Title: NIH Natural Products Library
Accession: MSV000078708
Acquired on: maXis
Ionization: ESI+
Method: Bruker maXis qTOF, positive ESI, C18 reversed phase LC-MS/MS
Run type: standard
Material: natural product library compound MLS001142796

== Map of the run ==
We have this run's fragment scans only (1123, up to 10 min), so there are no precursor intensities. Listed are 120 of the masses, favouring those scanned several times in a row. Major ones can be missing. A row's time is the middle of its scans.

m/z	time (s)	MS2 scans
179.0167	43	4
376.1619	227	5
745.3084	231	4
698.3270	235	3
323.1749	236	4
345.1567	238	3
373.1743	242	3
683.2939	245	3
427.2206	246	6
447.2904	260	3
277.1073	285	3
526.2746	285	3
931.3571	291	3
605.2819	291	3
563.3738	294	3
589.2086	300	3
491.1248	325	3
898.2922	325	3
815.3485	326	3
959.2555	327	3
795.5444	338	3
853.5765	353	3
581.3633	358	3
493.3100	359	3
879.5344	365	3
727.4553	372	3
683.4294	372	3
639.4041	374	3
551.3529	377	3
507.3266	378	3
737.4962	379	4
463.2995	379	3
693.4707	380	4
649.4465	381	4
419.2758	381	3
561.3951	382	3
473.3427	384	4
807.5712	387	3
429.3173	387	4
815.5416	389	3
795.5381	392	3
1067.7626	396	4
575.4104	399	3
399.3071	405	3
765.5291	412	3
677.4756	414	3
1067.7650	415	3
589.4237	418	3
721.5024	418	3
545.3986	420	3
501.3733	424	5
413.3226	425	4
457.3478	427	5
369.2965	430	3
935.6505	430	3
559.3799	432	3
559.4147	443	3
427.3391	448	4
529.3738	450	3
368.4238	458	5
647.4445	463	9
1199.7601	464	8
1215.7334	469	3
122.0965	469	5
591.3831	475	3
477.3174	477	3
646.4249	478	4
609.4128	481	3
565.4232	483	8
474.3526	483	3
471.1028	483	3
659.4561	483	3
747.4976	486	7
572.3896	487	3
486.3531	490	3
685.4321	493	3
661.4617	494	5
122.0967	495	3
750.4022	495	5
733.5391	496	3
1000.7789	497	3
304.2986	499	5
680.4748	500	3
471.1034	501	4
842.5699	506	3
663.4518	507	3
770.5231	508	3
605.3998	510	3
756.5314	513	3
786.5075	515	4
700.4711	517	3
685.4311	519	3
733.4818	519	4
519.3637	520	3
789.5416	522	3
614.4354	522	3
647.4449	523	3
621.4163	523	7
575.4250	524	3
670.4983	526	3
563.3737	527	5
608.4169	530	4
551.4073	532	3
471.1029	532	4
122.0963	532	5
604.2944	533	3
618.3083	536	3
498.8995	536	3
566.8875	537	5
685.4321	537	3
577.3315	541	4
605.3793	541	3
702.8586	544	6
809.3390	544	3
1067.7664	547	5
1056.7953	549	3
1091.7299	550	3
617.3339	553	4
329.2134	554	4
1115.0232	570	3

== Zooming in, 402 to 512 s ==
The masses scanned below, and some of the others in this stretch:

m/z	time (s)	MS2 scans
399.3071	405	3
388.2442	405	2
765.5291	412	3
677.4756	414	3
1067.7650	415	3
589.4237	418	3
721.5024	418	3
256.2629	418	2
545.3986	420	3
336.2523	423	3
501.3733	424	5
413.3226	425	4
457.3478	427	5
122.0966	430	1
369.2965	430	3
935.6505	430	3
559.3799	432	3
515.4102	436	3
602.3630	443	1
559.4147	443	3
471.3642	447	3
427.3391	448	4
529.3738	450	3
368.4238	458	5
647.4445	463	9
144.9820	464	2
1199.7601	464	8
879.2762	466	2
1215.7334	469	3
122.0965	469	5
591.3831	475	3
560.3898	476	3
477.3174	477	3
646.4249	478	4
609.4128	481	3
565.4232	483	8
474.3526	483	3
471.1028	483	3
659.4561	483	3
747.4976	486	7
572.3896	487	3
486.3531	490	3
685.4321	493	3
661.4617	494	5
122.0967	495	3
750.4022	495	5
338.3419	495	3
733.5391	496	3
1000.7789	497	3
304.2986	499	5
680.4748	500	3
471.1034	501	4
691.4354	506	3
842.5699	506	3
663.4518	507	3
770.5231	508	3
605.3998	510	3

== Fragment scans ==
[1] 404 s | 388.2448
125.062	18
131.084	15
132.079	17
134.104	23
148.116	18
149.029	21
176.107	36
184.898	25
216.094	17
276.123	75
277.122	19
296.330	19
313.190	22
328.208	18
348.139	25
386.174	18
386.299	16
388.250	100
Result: Small ions: 125.062 C7H9O2+. No confident formula. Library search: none.

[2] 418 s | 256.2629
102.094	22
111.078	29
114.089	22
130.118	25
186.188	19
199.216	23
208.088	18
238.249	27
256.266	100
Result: The ion is C16H34NO+. A better scan would help confirm this. Much of the strong signal is not assigned to this ion.

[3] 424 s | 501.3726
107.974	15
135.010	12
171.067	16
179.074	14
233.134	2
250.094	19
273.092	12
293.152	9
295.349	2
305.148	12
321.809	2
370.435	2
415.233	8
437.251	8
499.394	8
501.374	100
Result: Formula candidates: C27H53N2O4S+, score 0.14. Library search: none.

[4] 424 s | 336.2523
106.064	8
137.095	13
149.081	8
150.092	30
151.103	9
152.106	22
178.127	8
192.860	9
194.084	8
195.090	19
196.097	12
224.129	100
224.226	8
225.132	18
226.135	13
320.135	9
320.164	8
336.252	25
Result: The ion is C20H34NO3+. (p = 0.98).
Fragment ions: m/z 336.252 C20H34NO3+ (precursor); m/z 224.129 C12H18NO3+; m/z 196.097 C10H14NO3+; m/z 194.084 C10H12NO3+; m/z 152.106 C9H14NO+; m/z 150.092 C9H12NO+; m/z 137.095 C9H13O+; m/z 106.064 C7H8N+

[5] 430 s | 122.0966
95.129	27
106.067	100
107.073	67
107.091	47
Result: Likely formula C8H11N ([M+H]+, ion C8H12N+). (p = 0.96).
Possible structures for C8H11N [M+H]+ (probability): N,N-Dimethylaniline, CN(C)c1ccccc1 (33%); something else (67%)
Fragment ions: m/z 106.067 C7H8N+ (loss of CH4)

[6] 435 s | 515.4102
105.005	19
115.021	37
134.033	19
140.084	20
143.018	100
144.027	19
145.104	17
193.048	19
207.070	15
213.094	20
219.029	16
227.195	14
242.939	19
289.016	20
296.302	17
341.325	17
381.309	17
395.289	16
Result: Tentative composition C30H59O4S+.

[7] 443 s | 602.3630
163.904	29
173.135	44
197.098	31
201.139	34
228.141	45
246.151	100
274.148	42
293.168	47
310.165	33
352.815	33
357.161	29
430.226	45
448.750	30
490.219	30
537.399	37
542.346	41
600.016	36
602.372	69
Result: Mass differences fit C2H4O2 to 542.346. No confident formula. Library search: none.

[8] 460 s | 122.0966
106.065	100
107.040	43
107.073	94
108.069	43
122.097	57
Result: [M+H]+ of C8H11N; best candidate, uncertain: N,N-Dimethylaniline, CN(C)c1ccccc1. (p = 0.66).
Possible structures for C8H11N [M+H]+ (probability): N,N-Dimethylaniline, CN(C)c1ccccc1 (66%); something else (34%)
Fragment ions: m/z 122.097 C8H12N+ (precursor); m/z 106.065 C7H8N+ (loss of CH4)

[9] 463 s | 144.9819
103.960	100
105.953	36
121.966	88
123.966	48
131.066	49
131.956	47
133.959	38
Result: Reads as inorganic or metal-containing ion. (p = 0.80)

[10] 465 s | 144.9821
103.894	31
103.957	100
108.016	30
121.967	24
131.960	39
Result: Probably not a sample metabolite as such: iron adduct ion, FeC3H7NO2+. A better scan would help confirm this. (p = 0.91)

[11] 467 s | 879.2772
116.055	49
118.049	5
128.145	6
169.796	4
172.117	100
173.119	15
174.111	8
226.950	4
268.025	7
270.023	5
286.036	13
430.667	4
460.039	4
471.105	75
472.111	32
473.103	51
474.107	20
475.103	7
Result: Small ions: 128.145 C8H18N+, 118.049 C4H8NO3+. No confident formula. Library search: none.

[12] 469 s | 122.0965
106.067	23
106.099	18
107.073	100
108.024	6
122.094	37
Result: Likely formula C8H11N ([M+H]+, ion C8H12N+). (p = 0.99).
Possible structures for C8H11N [M+H]+ (probability): N,N-Dimethylaniline, CN(C)c1ccccc1 (43%); 3,5-Xylidine, Cc1cc(C)cc(N)c1 (10%); 2,4-Dimethylaniline, Cc1ccc(N)c(C)c1 (8%); something else (39%)
Fragment ions: m/z 106.067 C7H8N+ (loss of CH4)

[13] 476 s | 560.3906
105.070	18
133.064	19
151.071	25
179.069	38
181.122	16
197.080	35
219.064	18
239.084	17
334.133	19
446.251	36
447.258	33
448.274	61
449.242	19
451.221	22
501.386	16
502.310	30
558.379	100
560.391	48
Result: Likely formula C31H55NO6 ([M+Na]+, ion C31H55NNaO6+). A better scan would help confirm this. (p = 0.71).
Fragment ions: m/z 560.391 C31H55NNaO6+ (precursor); m/z 502.310 C27H45NNaO6+ (loss of C4H10); m/z 448.274 C23H39NNaO6+; m/z 446.251 C23H37NNaO6+; m/z 105.070 C8H9+

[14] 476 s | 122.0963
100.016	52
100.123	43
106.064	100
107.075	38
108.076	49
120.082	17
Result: The ion is C8H12N+. A better scan would help confirm this.

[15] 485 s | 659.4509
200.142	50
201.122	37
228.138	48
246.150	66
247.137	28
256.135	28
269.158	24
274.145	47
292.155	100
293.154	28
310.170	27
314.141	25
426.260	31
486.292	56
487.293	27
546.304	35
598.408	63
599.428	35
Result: Mass differences fit C2H4O2 to 599.428. No confident formula. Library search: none.

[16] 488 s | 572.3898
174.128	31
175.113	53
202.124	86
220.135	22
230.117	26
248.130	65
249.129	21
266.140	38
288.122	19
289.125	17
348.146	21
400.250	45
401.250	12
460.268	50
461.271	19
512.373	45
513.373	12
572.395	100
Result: Mass differences fit C2H4O2 to 512.373. Formula candidates: C27H59NO9P+, score 0.08. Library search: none.

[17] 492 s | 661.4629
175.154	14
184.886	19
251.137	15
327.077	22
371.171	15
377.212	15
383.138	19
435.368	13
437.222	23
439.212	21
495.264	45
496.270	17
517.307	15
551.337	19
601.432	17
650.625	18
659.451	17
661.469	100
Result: Tentative composition C37H66NaO8+. This spectrum alone may not be enough to confirm it. Much of the strong signal is not assigned to this ion.

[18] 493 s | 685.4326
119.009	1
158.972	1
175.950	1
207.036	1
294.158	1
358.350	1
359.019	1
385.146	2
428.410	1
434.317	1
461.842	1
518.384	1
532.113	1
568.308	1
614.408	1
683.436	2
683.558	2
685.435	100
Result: Tentative composition C42H63NaO4P+. Another ion of the same compound would help confirm this.

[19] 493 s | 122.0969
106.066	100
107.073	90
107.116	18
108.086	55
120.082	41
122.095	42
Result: Likely formula C8H11N ([M+H]+, ion C8H12N+). (p = 0.94).
Possible structures for C8H11N [M+H]+ (probability): N,N-Dimethylaniline, CN(C)c1ccccc1 (34%); 2,4,6-Trimethylpyridine, Cc1cc(C)nc(C)c1 (11%); something else (55%)
Fragment ions: m/z 106.066 C7H8N+ (loss of CH4)

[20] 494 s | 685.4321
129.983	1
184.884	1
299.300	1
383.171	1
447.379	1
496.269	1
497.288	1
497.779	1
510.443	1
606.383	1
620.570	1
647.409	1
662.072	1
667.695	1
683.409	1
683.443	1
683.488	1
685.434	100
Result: Tentative composition C42H63NaO4P+. Another ion of the same compound would help confirm this.

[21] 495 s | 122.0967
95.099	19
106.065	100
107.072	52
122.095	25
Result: Likely formula C8H11N ([M+H]+, ion C8H12N+). (p = 0.98).
Possible structures for C8H11N [M+H]+ (probability): N,N-Dimethylaniline, CN(C)c1ccccc1 (49%); 2,4,6-Trimethylpyridine, Cc1cc(C)nc(C)c1 (12%); 2-Ethyl-5-methylpyridine, CCc1ccc(C)cn1 (3%); something else (36%)
Fragment ions: m/z 122.095 C8H12N+ (precursor); m/z 106.065 C7H8N+ (loss of CH4)

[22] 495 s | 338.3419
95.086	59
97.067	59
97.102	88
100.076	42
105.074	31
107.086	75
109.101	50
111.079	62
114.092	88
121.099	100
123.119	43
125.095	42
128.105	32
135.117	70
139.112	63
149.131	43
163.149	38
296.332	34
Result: The ion is C22H44NO+. (p = 1.00). Class: Fatty Acyls.
Fragment ions: m/z 296.332 C20H42N+ (loss of C2H2O); m/z 163.149 C12H19+; m/z 149.131 C11H17+; m/z 139.112 C9H15O+; m/z 135.117 C10H15+; m/z 125.095 C8H13O+; m/z 123.119 C9H15+; m/z 114.092 C6H12NO+; m/z 111.079 C7H11O+; m/z 109.101 C8H13+; m/z 107.086 C8H11+; m/z 100.076 C5H10NO+; m/z 97.102 C7H13+; m/z 97.067 C6H9O+; m/z 95.086 C7H11+

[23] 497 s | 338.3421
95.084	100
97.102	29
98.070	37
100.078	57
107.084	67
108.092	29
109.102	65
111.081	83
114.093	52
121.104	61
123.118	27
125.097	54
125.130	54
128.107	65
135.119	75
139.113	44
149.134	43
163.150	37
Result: The ion is C22H44NO+. (p = 0.92).
Fragment ions: m/z 163.150 C12H19+; m/z 149.134 C11H17+; m/z 139.113 C9H15O+; m/z 135.119 C10H15+; m/z 128.107 C7H14NO+; m/z 125.097 C8H13O+; m/z 123.118 C9H15+; m/z 114.093 C6H12NO+; m/z 111.081 C7H11O+; m/z 109.102 C8H13+; m/z 100.078 C5H10NO+; m/z 97.102 C7H13+; m/z 95.084 C7H11+

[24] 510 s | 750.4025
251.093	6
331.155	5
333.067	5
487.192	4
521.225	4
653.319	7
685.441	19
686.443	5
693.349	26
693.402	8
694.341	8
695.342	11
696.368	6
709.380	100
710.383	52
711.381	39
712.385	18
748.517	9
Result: Formula candidates: C46H56NO8+, score 0.13. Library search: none.

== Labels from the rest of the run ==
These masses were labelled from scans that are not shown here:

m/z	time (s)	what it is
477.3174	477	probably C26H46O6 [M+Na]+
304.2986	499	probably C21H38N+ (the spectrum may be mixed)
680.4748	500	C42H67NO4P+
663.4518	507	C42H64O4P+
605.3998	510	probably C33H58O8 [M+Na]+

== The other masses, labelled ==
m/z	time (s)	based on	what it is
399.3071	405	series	likely a PEG-type polymer or detergent, one of a series with steps of C2H4O
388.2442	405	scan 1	not assigned
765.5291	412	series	likely a PEG-type polymer or detergent, one of a series with steps of C2H4O
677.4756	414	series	likely a PEG-type polymer or detergent, one of a series with steps of C2H4O
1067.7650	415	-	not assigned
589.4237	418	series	likely a PEG-type polymer or detergent, one of a series with steps of C2H4O
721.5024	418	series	likely a PEG-type polymer or detergent, one of a series with steps of C2H4O
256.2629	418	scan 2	probably C16H34NO+ (the spectrum may be mixed)
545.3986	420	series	likely a PEG-type polymer or detergent, one of a series with steps of C2H4O
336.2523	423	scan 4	C20H34NO3+
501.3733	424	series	likely a PEG-type polymer or detergent, one of a series with steps of C2H4O
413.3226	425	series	likely a PEG-type polymer or detergent, one of a series with steps of C2H4O
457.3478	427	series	likely a PEG-type polymer or detergent, one of a series with steps of C2H4O
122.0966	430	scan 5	probably C8H11N [M+H]+
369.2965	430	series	likely a PEG-type polymer or detergent, one of a series with steps of C2H4O
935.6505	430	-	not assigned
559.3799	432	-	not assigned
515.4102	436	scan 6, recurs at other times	tentatively C30H59O4S+ (perhaps background, or a peak's tail)
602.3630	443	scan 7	not assigned
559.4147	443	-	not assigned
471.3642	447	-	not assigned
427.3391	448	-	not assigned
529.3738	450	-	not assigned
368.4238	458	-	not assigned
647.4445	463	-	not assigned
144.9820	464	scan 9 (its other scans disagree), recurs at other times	probably an inorganic or metal-containing ion (perhaps background, or a peak's tail)
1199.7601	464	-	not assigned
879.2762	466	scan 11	not assigned
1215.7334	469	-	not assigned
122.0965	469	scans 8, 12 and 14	tentatively N,N-Dimethylaniline, C8H11N [M+H]+, usually a lab contaminant
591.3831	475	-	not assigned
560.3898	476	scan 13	probably C31H55NO6 [M+Na]+
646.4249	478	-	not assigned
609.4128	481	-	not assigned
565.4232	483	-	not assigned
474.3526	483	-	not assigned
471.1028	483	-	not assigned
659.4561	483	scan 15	not assigned
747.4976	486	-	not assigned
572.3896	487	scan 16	not assigned
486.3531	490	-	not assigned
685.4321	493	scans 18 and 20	tentatively C42H63NaO4P+
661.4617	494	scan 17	tentatively C37H66NaO8+ (the spectrum may be mixed)
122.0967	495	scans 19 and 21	probably C8H11N [M+H]+
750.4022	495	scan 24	not assigned
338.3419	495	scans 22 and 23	C22H44NO+
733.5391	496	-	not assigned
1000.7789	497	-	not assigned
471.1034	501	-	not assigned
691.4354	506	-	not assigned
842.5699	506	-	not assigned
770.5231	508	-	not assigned